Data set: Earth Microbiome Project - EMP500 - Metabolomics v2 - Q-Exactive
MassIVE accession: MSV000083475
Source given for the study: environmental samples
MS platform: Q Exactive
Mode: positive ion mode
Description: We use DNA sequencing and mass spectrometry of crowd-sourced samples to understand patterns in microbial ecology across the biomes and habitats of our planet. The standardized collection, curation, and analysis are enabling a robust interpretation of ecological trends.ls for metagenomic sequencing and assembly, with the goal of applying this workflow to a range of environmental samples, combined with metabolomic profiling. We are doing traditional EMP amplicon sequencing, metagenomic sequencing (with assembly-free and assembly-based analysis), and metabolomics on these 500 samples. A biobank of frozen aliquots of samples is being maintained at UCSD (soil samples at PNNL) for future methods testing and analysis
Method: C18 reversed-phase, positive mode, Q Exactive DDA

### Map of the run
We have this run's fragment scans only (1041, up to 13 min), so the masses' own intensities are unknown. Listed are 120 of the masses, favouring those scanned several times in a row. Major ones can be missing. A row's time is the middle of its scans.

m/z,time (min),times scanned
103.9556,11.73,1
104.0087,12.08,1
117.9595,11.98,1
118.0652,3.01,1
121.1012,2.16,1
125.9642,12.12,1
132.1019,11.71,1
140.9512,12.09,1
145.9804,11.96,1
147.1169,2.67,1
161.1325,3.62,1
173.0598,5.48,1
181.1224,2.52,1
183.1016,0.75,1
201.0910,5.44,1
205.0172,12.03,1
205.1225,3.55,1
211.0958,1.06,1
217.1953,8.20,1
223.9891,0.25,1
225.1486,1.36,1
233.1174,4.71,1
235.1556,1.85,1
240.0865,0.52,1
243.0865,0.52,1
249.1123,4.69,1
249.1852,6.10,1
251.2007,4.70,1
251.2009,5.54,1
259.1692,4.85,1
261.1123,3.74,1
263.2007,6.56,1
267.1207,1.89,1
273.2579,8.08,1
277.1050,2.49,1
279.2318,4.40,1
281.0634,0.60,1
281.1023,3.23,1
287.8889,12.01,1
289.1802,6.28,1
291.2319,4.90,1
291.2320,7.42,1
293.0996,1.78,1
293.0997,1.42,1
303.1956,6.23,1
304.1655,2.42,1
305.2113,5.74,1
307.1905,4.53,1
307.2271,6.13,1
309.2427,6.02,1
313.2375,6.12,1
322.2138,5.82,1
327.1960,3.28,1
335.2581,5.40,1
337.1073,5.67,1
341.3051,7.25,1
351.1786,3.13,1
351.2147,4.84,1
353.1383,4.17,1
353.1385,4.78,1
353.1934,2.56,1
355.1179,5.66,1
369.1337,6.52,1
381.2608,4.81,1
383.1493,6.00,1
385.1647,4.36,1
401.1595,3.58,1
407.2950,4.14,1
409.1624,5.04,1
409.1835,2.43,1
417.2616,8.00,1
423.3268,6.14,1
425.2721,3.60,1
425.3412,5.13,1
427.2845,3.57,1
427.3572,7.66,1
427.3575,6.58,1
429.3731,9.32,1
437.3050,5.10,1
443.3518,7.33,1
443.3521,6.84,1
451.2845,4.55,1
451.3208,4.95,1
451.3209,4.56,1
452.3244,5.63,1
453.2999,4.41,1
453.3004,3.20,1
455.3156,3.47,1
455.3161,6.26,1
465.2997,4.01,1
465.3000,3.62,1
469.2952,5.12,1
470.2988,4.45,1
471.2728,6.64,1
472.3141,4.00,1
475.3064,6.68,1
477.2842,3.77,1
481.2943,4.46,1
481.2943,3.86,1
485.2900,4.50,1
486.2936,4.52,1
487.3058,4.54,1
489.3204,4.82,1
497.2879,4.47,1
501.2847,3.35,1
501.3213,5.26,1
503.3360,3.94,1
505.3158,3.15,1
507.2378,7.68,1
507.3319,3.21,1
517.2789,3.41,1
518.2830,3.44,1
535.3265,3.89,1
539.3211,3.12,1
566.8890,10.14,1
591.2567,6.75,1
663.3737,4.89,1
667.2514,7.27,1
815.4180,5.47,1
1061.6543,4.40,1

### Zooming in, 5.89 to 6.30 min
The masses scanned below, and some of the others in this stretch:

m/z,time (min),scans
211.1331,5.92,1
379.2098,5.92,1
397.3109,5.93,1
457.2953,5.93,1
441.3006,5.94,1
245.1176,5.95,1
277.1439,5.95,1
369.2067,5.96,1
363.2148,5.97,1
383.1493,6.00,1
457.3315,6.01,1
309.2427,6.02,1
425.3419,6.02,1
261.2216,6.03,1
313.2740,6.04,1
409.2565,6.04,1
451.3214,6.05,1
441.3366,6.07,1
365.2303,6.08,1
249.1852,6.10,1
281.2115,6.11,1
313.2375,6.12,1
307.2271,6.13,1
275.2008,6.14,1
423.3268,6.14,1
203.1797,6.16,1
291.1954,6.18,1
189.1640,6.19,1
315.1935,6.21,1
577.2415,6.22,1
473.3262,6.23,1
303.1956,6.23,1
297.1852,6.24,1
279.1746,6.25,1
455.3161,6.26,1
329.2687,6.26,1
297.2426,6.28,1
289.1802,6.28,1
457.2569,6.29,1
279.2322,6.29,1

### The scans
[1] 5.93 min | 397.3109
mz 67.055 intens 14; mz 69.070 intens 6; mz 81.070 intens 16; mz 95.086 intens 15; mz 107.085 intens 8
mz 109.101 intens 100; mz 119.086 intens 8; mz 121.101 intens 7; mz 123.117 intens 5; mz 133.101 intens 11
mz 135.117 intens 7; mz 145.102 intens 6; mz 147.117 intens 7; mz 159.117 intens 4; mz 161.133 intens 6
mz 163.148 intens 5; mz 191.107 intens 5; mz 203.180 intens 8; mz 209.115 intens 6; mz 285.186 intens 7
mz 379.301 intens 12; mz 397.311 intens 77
Composition C27H41O2+; not identified further. Confidence 0.99. Class: Steroids and steroid derivatives.
Assigned peaks:
- 397.311 precursor
- 203.180 C15H23+
- 191.107 C12H15O2+
- 163.148 C12H19+
- 123.117 C9H15+
- 119.086 C9H11+
- 109.101 C8H13+
- 107.085 C8H11+
- 95.086 C7H11+
- 81.070 C6H9+
- 69.070 C5H9+
- 67.055 C5H7+

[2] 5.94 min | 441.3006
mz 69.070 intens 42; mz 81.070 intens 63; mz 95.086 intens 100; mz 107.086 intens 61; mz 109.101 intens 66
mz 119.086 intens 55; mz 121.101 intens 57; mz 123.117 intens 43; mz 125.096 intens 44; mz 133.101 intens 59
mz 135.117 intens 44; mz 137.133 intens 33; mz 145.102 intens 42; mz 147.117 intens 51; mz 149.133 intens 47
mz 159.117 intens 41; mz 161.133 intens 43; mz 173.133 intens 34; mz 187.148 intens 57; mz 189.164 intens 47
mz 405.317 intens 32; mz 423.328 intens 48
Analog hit: 3-O-acetyl-11-hydroxy-beta-boswellic acid | CC(=O)OC1CCC2(C)C(CCC3(C)C2C(O)C=C2C4C(C)C(C)CCC4(C)CCC23C)C1(C)C(=O)O | [M+H-H2O]+ | delta -56.0626 | -C4H8. That gives C28H41O4+. Treat the relationship as a lead only.
Assigned peaks:
- 189.164 C14H21+
- 187.148 C14H19+
- 149.133 C11H17+
- 137.133 C10H17+
- 123.117 C9H15+
- 119.086 C9H11+
- 109.101 C8H13+
- 107.086 C8H11+
- 95.086 C7H11+
- 81.070 C6H9+
- 69.070 C5H9+

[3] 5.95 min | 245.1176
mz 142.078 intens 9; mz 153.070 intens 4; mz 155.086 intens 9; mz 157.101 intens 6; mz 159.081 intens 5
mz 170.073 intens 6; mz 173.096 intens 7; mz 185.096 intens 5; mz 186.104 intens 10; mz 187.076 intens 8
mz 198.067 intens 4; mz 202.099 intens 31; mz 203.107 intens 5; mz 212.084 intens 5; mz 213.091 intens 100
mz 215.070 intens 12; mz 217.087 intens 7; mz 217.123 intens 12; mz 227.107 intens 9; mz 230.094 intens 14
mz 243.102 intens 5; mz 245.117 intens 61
Composition C15H17O3+; not identified further. Confidence 0.99.
Assigned peaks:
- 245.117 precursor
- 230.094 C14H14O3+•
- 227.107 C15H15O2+
- 217.123 C14H17O2+
- 217.087 C13H13O3+
- 215.070 C13H11O3+
- 213.091 C14H13O2+
- 203.107 C13H15O2+
- 202.099 C13H14O2+•
- 187.076 C12H11O2+
- 186.104 C13H14O+•
- 185.096 C13H13O+
- 173.096 C12H13O+
- 159.081 C11H11O+
- 155.086 C12H11+

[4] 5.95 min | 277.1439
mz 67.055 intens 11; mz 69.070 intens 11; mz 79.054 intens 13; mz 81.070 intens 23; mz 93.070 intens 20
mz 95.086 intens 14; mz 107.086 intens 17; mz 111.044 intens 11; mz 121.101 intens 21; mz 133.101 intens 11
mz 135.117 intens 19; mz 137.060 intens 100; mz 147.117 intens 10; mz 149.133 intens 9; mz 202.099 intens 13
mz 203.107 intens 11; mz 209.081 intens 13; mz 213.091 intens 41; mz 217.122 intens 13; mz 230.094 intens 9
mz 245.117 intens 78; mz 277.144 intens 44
Composition C16H21O4+; not identified further. Confidence 0.99.
Assigned peaks:
- 277.144 precursor
- 245.117 C15H17O3+
- 217.122 C14H17O2+
- 213.091 C14H13O2+
- 209.081 C11H13O4+
- 203.107 C13H15O2+
- 202.099 C13H14O2+•
- 149.133 C11H17+
- 137.060 C8H9O2+
- 111.044 C6H7O2+
- 107.086 C8H11+
- 95.086 C7H11+
- 93.070 C7H9+
- 81.070 C6H9+
- 79.054 C6H7+
- 69.070 C5H9+
- 67.055 C5H7+

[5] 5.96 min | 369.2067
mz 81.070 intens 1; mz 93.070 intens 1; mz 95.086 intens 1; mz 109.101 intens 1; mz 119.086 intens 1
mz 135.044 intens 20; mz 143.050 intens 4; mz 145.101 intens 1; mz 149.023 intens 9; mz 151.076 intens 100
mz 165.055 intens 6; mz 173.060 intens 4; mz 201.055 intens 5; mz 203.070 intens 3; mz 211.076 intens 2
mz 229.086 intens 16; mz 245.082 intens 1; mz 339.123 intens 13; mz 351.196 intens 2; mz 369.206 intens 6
Best ion formula, uncertain: C23H29O4+. Confidence 0.70.
Assigned peaks:
- 369.206 precursor
- 229.086 C14H13O3+
- 201.055 C12H9O3+
- 173.060 C11H9O2+
- 165.055 C9H9O3+
- 151.076 C9H11O2+
- 149.023 C8H5O3+
- 143.050 C10H7O+
- 135.044 C8H7O2+

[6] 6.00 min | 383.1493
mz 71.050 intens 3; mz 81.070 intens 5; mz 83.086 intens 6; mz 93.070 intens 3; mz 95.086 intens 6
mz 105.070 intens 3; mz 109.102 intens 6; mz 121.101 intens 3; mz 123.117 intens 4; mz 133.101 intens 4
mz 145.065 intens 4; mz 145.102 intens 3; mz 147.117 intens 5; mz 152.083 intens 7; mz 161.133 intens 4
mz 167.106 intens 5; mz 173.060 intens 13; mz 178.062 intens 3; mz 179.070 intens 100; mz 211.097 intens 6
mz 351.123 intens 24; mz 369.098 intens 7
Best ion formula, uncertain: C22H23O6+. Confidence 0.80.
Assigned peaks:
- 351.123 C21H19O5+
- 211.097 C11H15O4+
- 179.070 C10H11O3+
- 173.060 C11H9O2+
- 167.106 C10H15O2+
- 145.065 C10H9O+
- 123.117 C9H15+
- 109.102 C8H13+
- 95.086 C7H11+
- 83.086 C6H11+
- 81.070 C6H9+

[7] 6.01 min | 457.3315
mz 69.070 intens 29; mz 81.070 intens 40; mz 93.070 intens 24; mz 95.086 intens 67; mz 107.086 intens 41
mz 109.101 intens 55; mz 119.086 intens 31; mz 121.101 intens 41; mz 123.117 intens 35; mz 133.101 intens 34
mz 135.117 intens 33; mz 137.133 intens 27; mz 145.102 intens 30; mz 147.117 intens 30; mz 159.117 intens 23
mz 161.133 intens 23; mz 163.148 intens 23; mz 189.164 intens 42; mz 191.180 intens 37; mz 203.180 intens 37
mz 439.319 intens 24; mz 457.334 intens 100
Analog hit: a known compound | CC(=CCCC(C)C1CCC2(C)C3=CCC4C(C)(C)C(=O)CCC4(C)C3CCC12C)C(=O)O | [M+H]+ | delta +1.9793 | +O -CH2. Formula C29H44O4, [M+H]+. Treat the relationship as a lead only.
Assigned peaks:
- 457.334 precursor
- 203.180 C15H23+
- 189.164 C14H21+
- 163.148 C12H19+
- 137.133 C10H17+
- 123.117 C9H15+
- 119.086 C9H11+
- 109.101 C8H13+
- 107.086 C8H11+
- 95.086 C7H11+
- 93.070 C7H9+
- 81.070 C6H9+
- 69.070 C5H9+

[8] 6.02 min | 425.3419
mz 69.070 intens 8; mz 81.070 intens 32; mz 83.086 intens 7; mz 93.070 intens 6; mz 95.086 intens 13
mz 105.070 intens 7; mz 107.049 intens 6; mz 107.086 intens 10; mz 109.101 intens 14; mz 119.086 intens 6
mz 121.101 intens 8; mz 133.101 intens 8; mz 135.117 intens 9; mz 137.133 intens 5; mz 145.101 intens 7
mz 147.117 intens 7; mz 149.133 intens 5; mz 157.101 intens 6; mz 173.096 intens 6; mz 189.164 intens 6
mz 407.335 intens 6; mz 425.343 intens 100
Composition C29H45O2+; not identified further. Confidence 0.90.
Assigned peaks:
- 425.343 precursor
- 189.164 C14H21+
- 173.096 C12H13O+
- 149.133 C11H17+
- 137.133 C10H17+
- 119.086 C9H11+
- 109.101 C8H13+
- 107.086 C8H11+
- 107.049 C7H7O+
- 105.070 C8H9+
- 95.086 C7H11+
- 93.070 C7H9+
- 83.086 C6H11+
- 81.070 C6H9+
- 69.070 C5H9+

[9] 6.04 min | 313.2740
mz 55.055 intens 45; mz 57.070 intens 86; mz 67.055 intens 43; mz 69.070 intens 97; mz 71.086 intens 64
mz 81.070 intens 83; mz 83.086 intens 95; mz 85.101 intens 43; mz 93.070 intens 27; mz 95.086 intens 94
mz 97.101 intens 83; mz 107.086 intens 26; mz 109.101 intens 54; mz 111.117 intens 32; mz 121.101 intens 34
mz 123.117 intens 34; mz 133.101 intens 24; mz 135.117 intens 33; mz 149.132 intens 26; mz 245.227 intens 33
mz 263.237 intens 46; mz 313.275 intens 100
Composition C19H37O3+; not identified further. Confidence 1.00. Class: Fatty Acyls.
Assigned peaks:
- 313.275 precursor
- 263.237 C18H31O+
- 245.227 C18H29+
- 149.132 C11H17+
- 123.117 C9H15+
- 111.117 C8H15+
- 109.101 C8H13+
- 107.086 C8H11+
- 97.101 C7H13+
- 95.086 C7H11+
- 93.070 C7H9+
- 85.101 C6H13+
- 83.086 C6H11+
- 81.070 C6H9+
- 71.086 C5H11+
- 69.070 C5H9+
- 67.055 C5H7+
- 57.070 C4H9+
- 55.055 C4H7+

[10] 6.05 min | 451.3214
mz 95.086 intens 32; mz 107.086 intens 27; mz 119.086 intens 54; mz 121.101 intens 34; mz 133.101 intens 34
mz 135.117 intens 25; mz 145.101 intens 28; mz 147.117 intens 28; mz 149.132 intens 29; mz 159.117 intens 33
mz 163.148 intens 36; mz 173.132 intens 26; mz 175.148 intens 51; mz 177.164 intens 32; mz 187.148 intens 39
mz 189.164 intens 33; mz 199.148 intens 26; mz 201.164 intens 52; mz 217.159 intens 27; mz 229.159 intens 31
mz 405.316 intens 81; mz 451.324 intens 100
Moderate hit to Dysolenticin B, CC(C)=CC1C=C(C2CCC3(C)C4=CCC5C(C)(C)C(=O)CCC5(C)C4CCC23C)C(=O)O1; C30H42O3 as [M+H]+. The formula is firmer than the structure. Belongs to Lipids and lipid-like molecules > Prenol lipids.
Assigned peaks:
- 451.324 precursor
- 405.316 C29H41O+
- 229.159 C16H21O+
- 217.159 C15H21O+
- 201.164 C15H21+
- 199.148 C15H19+
- 189.164 C14H21+
- 187.148 C14H19+
- 177.164 C13H21+
- 175.148 C13H19+
- 163.148 C12H19+
- 149.132 C11H17+
- 119.086 C9H11+
- 107.086 C8H11+

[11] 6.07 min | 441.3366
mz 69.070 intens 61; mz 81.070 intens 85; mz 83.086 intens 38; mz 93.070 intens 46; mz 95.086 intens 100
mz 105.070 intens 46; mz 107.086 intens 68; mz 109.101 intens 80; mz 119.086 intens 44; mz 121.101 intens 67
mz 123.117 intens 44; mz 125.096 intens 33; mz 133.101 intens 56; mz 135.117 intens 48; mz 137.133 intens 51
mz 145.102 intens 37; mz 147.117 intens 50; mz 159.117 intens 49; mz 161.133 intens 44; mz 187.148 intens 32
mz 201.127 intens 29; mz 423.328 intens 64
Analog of Ergosterol peroxide (CC(C)C(C)C=CC(C)C1CCC2C1(C)CCC1C23C=CC2(CC(O)CCC12C)OO3); mass difference +12.0000, +C. Likely C29H44O3, observed as [M+H]+. The formula is firmer than the structure.
Assigned peaks:
- 201.127 C14H17O+
- 187.148 C14H19+
- 137.133 C10H17+
- 123.117 C9H15+
- 119.086 C9H11+
- 109.101 C8H13+
- 107.086 C8H11+
- 105.070 C8H9+
- 95.086 C7H11+
- 93.070 C7H9+
- 83.086 C6H11+
- 81.070 C6H9+
- 69.070 C5H9+

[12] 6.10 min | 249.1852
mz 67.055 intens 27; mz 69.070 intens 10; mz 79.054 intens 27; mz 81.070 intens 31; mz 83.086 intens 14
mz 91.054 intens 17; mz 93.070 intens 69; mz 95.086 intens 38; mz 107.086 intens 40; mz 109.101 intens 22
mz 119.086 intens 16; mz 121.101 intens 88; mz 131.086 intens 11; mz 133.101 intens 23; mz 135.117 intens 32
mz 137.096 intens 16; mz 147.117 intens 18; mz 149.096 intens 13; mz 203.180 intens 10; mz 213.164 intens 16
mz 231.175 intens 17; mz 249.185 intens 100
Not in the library, but it fragments like FA 18:4 offset by -28.0313 = -C2H4. Ion C16H25O2+, neutral C16H24O2. Likely change: C2H4 fewer (chain two carbons shorter). Treat the relationship as a lead only.
Assigned peaks:
- 249.185 precursor
- 231.175 C16H23O+
- 137.096 C9H13O+
- 119.086 C9H11+
- 109.101 C8H13+
- 107.086 C8H11+
- 95.086 C7H11+
- 93.070 C7H9+
- 91.054 C7H7+
- 83.086 C6H11+
- 81.070 C6H9+
- 79.054 C6H7+
- 69.070 C5H9+
- 67.055 C5H7+

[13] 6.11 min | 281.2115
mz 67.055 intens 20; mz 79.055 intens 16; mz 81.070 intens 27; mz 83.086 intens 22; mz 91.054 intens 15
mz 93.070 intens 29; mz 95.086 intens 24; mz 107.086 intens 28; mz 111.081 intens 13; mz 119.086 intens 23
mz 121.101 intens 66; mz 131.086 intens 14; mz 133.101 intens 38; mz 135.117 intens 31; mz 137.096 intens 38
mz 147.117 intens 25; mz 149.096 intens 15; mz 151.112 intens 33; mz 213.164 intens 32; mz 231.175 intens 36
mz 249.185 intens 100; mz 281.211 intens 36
Composition C17H29O3+; not identified further. Confidence 1.00.
Assigned peaks:
- 281.211 precursor
- 249.185 C16H25O2+
- 231.175 C16H23O+
- 213.164 C16H21+
- 151.112 C10H15O+
- 149.096 C10H13O+
- 137.096 C9H13O+
- 119.086 C9H11+
- 111.081 C7H11O+
- 107.086 C8H11+
- 95.086 C7H11+
- 93.070 C7H9+
- 91.054 C7H7+
- 83.086 C6H11+
- 81.070 C6H9+
- 79.055 C6H7+
- 67.055 C5H7+

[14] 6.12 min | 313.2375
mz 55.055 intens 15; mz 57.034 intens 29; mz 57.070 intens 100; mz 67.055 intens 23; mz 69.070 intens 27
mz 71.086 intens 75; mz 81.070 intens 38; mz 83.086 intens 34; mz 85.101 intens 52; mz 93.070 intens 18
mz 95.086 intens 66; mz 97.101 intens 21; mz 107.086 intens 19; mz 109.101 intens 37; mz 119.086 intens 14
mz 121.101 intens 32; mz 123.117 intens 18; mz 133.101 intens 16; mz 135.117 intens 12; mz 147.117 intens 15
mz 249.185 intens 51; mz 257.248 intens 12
Composition C18H33O4+; not identified further. Confidence 1.00.
Assigned peaks:
- 257.248 C16H33O2+
- 249.185 C16H25O2+
- 123.117 C9H15+
- 119.086 C9H11+
- 109.101 C8H13+
- 107.086 C8H11+
- 97.101 C7H13+
- 95.086 C7H11+
- 93.070 C7H9+
- 85.101 C6H13+
- 83.086 C6H11+
- 81.070 C6H9+
- 71.086 C5H11+
- 69.070 C5H9+
- 67.055 C5H7+
- 57.070 C4H9+
- 57.034 C3H5O+
- 55.055 C4H7+

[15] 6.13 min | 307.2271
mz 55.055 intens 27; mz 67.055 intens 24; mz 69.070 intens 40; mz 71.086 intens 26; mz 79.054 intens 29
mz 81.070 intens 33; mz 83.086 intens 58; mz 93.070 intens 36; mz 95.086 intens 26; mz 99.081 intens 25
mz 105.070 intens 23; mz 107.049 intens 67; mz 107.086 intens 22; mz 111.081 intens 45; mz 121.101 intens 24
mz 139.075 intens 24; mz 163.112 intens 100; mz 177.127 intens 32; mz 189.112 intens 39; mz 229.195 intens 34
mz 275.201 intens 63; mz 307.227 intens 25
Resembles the [M+H-2H2O]+ spectrum of FA 18:2;O3 (m/z 293.2111); the precursor differs by +CH2. Ion formula C19H31O3+. The link is tentative.
Assigned peaks:
- 307.227 precursor
- 275.201 C18H27O2+
- 229.195 C17H25+
- 177.127 C12H17O+
- 163.112 C11H15O+
- 111.081 C7H11O+
- 107.086 C8H11+
- 107.049 C7H7O+
- 105.070 C8H9+
- 95.086 C7H11+
- 93.070 C7H9+
- 83.086 C6H11+
- 81.070 C6H9+
- 79.054 C6H7+
- 69.070 C5H9+
- 67.055 C5H7+
- 55.055 C4H7+

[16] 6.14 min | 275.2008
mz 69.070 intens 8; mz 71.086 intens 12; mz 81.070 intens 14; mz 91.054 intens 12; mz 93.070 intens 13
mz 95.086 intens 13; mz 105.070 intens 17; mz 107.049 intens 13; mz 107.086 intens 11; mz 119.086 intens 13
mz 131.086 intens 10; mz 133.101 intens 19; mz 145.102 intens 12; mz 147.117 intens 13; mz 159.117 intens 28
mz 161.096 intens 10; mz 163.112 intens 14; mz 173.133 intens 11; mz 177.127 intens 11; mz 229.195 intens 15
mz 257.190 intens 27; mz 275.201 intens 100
Composition C18H27O2+; not identified further. Confidence 1.00. Class: Fatty Acyls.
Assigned peaks:
- 275.201 precursor
- 257.190 C18H25O+
- 229.195 C17H25+
- 177.127 C12H17O+
- 163.112 C11H15O+
- 161.096 C11H13O+
- 119.086 C9H11+
- 107.086 C8H11+
- 107.049 C7H7O+
- 105.070 C8H9+
- 95.086 C7H11+
- 93.070 C7H9+
- 91.054 C7H7+
- 81.070 C6H9+
- 71.086 C5H11+
- 69.070 C5H9+

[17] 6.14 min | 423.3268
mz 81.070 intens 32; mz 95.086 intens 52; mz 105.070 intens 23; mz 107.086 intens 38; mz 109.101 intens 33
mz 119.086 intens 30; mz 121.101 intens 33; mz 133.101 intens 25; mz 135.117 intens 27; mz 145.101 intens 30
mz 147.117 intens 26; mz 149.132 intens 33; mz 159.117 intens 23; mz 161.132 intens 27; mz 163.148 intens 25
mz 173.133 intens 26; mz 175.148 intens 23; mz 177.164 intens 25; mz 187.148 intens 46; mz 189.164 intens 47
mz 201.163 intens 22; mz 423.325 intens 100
Comes out with scan 11, and together they fit one molecule, C29H44O3, as [M+H]+ there and [M+H-H2O]+ here. The ion is then C29H43O2+.
Assigned peaks:
- 423.325 precursor
- 201.163 C15H21+
- 189.164 C14H21+
- 187.148 C14H19+
- 175.148 C13H19+
- 163.148 C12H19+
- 149.132 C11H17+
- 119.086 C9H11+
- 109.101 C8H13+
- 107.086 C8H11+
- 105.070 C8H9+
- 95.086 C7H11+
- 81.070 C6H9+

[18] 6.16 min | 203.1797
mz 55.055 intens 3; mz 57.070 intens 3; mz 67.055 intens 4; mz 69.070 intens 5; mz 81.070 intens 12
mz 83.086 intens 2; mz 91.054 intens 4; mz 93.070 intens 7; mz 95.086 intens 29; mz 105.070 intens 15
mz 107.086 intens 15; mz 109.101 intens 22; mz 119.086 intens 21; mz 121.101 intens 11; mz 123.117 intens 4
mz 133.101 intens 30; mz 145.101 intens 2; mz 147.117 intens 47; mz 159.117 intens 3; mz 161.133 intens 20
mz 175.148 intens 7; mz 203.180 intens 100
Composition C15H23+; not identified further. Confidence 1.00.
Assigned peaks:
- 203.180 precursor
- 175.148 C13H19+
- 123.117 C9H15+
- 119.086 C9H11+
- 109.101 C8H13+
- 107.086 C8H11+
- 105.070 C8H9+
- 95.086 C7H11+
- 93.070 C7H9+
- 91.054 C7H7+
- 83.086 C6H11+
- 81.070 C6H9+
- 69.070 C5H9+
- 67.055 C5H7+
- 57.070 C4H9+
- 55.055 C4H7+

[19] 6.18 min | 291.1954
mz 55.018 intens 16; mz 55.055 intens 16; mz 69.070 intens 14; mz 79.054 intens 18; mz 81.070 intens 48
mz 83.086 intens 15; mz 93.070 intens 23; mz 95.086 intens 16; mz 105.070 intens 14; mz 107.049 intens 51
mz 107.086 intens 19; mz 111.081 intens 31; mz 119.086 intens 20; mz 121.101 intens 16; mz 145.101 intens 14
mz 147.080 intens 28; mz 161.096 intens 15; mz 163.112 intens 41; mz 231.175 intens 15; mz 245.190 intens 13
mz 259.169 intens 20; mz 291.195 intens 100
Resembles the [M+H-H2O]+ spectrum of FA 18:3;O2 (m/z 293.2111); the precursor differs by -H2. That gives C18H27O3+. Treat the relationship as a lead only.
Assigned peaks:
- 291.195 precursor
- 163.112 C11H15O+
- 161.096 C11H13O+
- 147.080 C10H11O+
- 119.086 C9H11+
- 111.081 C7H11O+
- 107.086 C8H11+
- 107.049 C7H7O+
- 105.070 C8H9+
- 95.086 C7H11+
- 93.070 C7H9+
- 83.086 C6H11+
- 81.070 C6H9+
- 79.054 C6H7+
- 69.070 C5H9+
- 55.055 C4H7+
- 55.018 C3H3O+

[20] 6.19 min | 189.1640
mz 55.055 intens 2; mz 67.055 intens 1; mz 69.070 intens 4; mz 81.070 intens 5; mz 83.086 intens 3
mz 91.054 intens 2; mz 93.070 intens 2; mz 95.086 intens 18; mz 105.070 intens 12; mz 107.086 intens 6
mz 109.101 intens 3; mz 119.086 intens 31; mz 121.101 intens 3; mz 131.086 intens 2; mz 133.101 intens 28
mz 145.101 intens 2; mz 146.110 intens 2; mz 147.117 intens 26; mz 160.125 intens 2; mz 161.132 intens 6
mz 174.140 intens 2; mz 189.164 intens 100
Composition C14H21+; not identified further. Confidence 1.00.
Assigned peaks:
- 189.164 precursor
- 119.086 C9H11+
- 109.101 C8H13+
- 107.086 C8H11+
- 105.070 C8H9+
- 95.086 C7H11+
- 93.070 C7H9+
- 91.054 C7H7+
- 83.086 C6H11+
- 81.070 C6H9+
- 69.070 C5H9+
- 67.055 C5H7+
- 55.055 C4H7+

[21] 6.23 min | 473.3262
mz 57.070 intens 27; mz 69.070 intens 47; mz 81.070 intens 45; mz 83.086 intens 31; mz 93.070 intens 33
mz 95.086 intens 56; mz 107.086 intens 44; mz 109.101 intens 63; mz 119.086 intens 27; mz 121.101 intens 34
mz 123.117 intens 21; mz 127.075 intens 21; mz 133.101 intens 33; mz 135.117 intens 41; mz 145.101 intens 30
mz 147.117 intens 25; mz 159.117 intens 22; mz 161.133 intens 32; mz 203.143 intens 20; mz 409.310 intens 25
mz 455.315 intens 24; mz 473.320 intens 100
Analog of Ergosterol peroxide (CC(C)C(C)C=CC(C)C1CCC2C1(C)CCC1C23C=CC2(CC(O)CCC12C)OO3); mass difference +43.9898, +CO2. Likely C29H44O5, observed as [M+H]+. The scaffold is a hypothesis.
Assigned peaks:
- 455.315 C29H43O4+
- 127.075 C7H11O2+
- 123.117 C9H15+
- 119.086 C9H11+
- 109.101 C8H13+
- 107.086 C8H11+
- 95.086 C7H11+
- 93.070 C7H9+
- 83.086 C6H11+
- 81.070 C6H9+
- 69.070 C5H9+
- 57.070 C4H9+

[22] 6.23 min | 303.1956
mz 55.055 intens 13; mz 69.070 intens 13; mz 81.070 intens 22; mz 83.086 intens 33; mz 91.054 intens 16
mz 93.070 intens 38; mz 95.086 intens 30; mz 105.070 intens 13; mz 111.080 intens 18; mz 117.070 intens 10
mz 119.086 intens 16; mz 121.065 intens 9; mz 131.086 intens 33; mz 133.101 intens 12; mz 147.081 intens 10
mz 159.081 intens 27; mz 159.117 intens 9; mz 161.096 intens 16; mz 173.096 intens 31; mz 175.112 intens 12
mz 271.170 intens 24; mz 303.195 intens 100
Composition C19H27O3+; not identified further. Confidence 1.00.
Assigned peaks:
- 303.195 precursor
- 271.170 C18H23O2+
- 175.112 C12H15O+
- 173.096 C12H13O+
- 161.096 C11H13O+
- 159.081 C11H11O+
- 147.081 C10H11O+
- 121.065 C8H9O+
- 119.086 C9H11+
- 117.070 C9H9+
- 111.080 C7H11O+
- 105.070 C8H9+
- 95.086 C7H11+
- 93.070 C7H9+
- 91.054 C7H7+
- 83.086 C6H11+
- 81.070 C6H9+
- 69.070 C5H9+
- 55.055 C4H7+

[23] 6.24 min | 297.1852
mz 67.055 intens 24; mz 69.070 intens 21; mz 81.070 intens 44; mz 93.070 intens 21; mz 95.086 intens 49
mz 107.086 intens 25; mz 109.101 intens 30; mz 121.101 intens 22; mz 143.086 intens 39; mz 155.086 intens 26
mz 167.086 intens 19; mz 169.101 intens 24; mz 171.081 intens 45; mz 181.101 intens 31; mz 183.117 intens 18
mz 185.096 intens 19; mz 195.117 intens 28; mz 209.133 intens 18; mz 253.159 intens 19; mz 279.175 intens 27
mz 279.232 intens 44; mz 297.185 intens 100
Composition C20H25O2+; not identified further. Confidence 1.00.
Assigned peaks:
- 297.185 precursor
- 279.175 C20H23O+
- 253.159 C18H21O+
- 209.133 C16H17+
- 195.117 C15H15+
- 185.096 C13H13O+
- 183.117 C14H15+
- 181.101 C14H13+
- 171.081 C12H11O+
- 169.101 C13H13+
- 167.086 C13H11+
- 155.086 C12H11+
- 143.086 C11H11+
- 109.101 C8H13+
- 107.086 C8H11+
- 95.086 C7H11+
- 93.070 C7H9+
- 81.070 C6H9+
- 69.070 C5H9+
- 67.055 C5H7+

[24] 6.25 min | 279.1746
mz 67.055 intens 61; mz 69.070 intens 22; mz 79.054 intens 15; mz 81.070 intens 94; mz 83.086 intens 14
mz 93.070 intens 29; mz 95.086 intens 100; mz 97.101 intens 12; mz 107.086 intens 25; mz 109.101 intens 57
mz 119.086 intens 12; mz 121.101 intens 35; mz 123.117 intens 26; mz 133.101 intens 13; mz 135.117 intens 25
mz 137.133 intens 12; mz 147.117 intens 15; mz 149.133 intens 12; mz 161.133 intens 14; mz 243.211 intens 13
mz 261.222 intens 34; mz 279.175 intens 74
Composition C20H23O+; not identified further. Confidence 1.00.
Assigned peaks:
- 279.175 precursor
- 149.133 C11H17+
- 137.133 C10H17+
- 123.117 C9H15+
- 119.086 C9H11+
- 109.101 C8H13+
- 107.086 C8H11+
- 97.101 C7H13+
- 95.086 C7H11+
- 93.070 C7H9+
- 83.086 C6H11+
- 81.070 C6H9+
- 79.054 C6H7+
- 69.070 C5H9+
- 67.055 C5H7+

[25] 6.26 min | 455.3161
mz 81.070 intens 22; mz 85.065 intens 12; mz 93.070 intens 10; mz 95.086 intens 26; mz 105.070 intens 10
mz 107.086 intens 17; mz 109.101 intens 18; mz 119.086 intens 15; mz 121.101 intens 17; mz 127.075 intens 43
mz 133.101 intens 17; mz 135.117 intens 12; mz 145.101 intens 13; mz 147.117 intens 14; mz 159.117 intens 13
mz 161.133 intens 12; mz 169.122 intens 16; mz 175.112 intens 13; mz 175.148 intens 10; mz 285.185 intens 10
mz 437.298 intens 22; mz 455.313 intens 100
Level 3: related to the [M+H-H2O]+ ion of enoxolone, CC1(C(=O)O)CCC2(C)CCC3(C)C(=CC(=O)C4C5(C)CCC(O)C(C)(C)C5CCC43C)C2C1, with +O -CH2 (+1.9793 Da). That gives C29H43O4+. The link is tentative.
Assigned peaks:
- 455.313 precursor
- 175.148 C13H19+
- 175.112 C12H15O+
- 119.086 C9H11+
- 109.101 C8H13+
- 107.086 C8H11+
- 105.070 C8H9+
- 95.086 C7H11+
- 93.070 C7H9+
- 85.065 C5H9O+
- 81.070 C6H9+

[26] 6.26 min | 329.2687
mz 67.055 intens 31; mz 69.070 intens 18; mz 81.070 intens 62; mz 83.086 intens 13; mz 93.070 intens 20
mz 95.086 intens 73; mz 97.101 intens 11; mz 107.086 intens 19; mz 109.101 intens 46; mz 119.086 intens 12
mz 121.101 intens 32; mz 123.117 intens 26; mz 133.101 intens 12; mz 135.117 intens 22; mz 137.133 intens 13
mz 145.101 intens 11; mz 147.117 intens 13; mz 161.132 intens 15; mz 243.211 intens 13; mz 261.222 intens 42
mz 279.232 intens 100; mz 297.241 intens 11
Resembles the [M+H]+ spectrum of 8-hydroxy-8-(3-octyloxiran-2-yl)octanoic acid (CCCCCCCCC1OC1C(O)CCCCCCC(=O)O, m/z 315.2530); the precursor differs by +CH2. Ion C19H37O4+, neutral C19H36O4. Reads as one more CH2 (methylated form or homolog). Treat the relationship as a lead only.
Assigned peaks:
- 279.232 C18H31O2+
- 261.222 C18H29O+
- 243.211 C18H27+
- 137.133 C10H17+
- 123.117 C9H15+
- 119.086 C9H11+
- 109.101 C8H13+
- 107.086 C8H11+
- 97.101 C7H13+
- 95.086 C7H11+
- 93.070 C7H9+
- 83.086 C6H11+
- 81.070 C6H9+

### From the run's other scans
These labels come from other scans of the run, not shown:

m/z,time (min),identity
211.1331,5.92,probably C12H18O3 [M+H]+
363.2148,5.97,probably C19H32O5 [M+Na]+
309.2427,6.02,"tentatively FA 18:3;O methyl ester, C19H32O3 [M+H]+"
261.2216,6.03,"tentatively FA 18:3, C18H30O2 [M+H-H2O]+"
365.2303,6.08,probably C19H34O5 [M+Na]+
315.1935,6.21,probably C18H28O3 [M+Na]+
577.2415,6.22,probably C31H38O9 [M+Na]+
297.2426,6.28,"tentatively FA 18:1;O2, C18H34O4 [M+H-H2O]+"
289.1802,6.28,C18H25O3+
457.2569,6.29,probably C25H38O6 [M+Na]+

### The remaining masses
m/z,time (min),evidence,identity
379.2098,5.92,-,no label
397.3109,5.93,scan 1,C27H41O2+
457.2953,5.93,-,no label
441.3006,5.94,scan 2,C28H41O4+
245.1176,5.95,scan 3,C15H17O3+
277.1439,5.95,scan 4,C16H21O4+
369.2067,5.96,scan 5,tentatively C23H29O4+
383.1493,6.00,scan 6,tentatively C22H23O6+
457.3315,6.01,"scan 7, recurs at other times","probably C29H44O4 [M+H]+ (perhaps background, or a peak's tail)"
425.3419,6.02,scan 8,C29H45O2+
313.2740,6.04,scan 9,C19H37O3+
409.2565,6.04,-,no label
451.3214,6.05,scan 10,"tentatively Dysolenticin B or an isomer, C30H42O3 [M+H]+"
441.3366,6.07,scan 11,probably C29H44O3 [M+H]+
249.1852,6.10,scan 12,C16H25O2+
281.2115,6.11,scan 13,C17H29O3+
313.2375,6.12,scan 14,C18H33O4+
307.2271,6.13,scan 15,C19H31O3+
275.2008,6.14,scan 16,C18H27O2+
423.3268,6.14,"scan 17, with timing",probably [M+H-H2O]+ of the molecule that gives 441.3366 (C29H44O3)
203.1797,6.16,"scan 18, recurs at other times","C15H23+ (perhaps background, or a peak's tail)"
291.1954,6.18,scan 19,C18H27O3+
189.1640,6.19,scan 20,C14H21+
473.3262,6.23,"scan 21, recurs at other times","probably C29H44O5 [M+H]+ (perhaps background, or a peak's tail)"
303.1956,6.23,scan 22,C19H27O3+
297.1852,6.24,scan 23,C20H25O2+
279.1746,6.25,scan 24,C20H23O+
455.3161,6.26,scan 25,C29H43O4+
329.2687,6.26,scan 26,probably C19H36O4 [M+H]+
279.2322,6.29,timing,probably [M+H-2H2O]+ of the molecule that gives 297.2426 (tentatively FA 18:1;O2)

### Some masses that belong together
- At 6.07 min, 2 masses probably come from one molecule, C29H44O3: 441.3366 [M+H]+ and 423.3268 [M+H-H2O]+.
- At 6.28 min, 2 masses probably come from one molecule, tentatively FA 18:1;O2 (C18H34O4): 297.2426 [M+H-H2O]+ and 279.2322 [M+H-2H2O]+.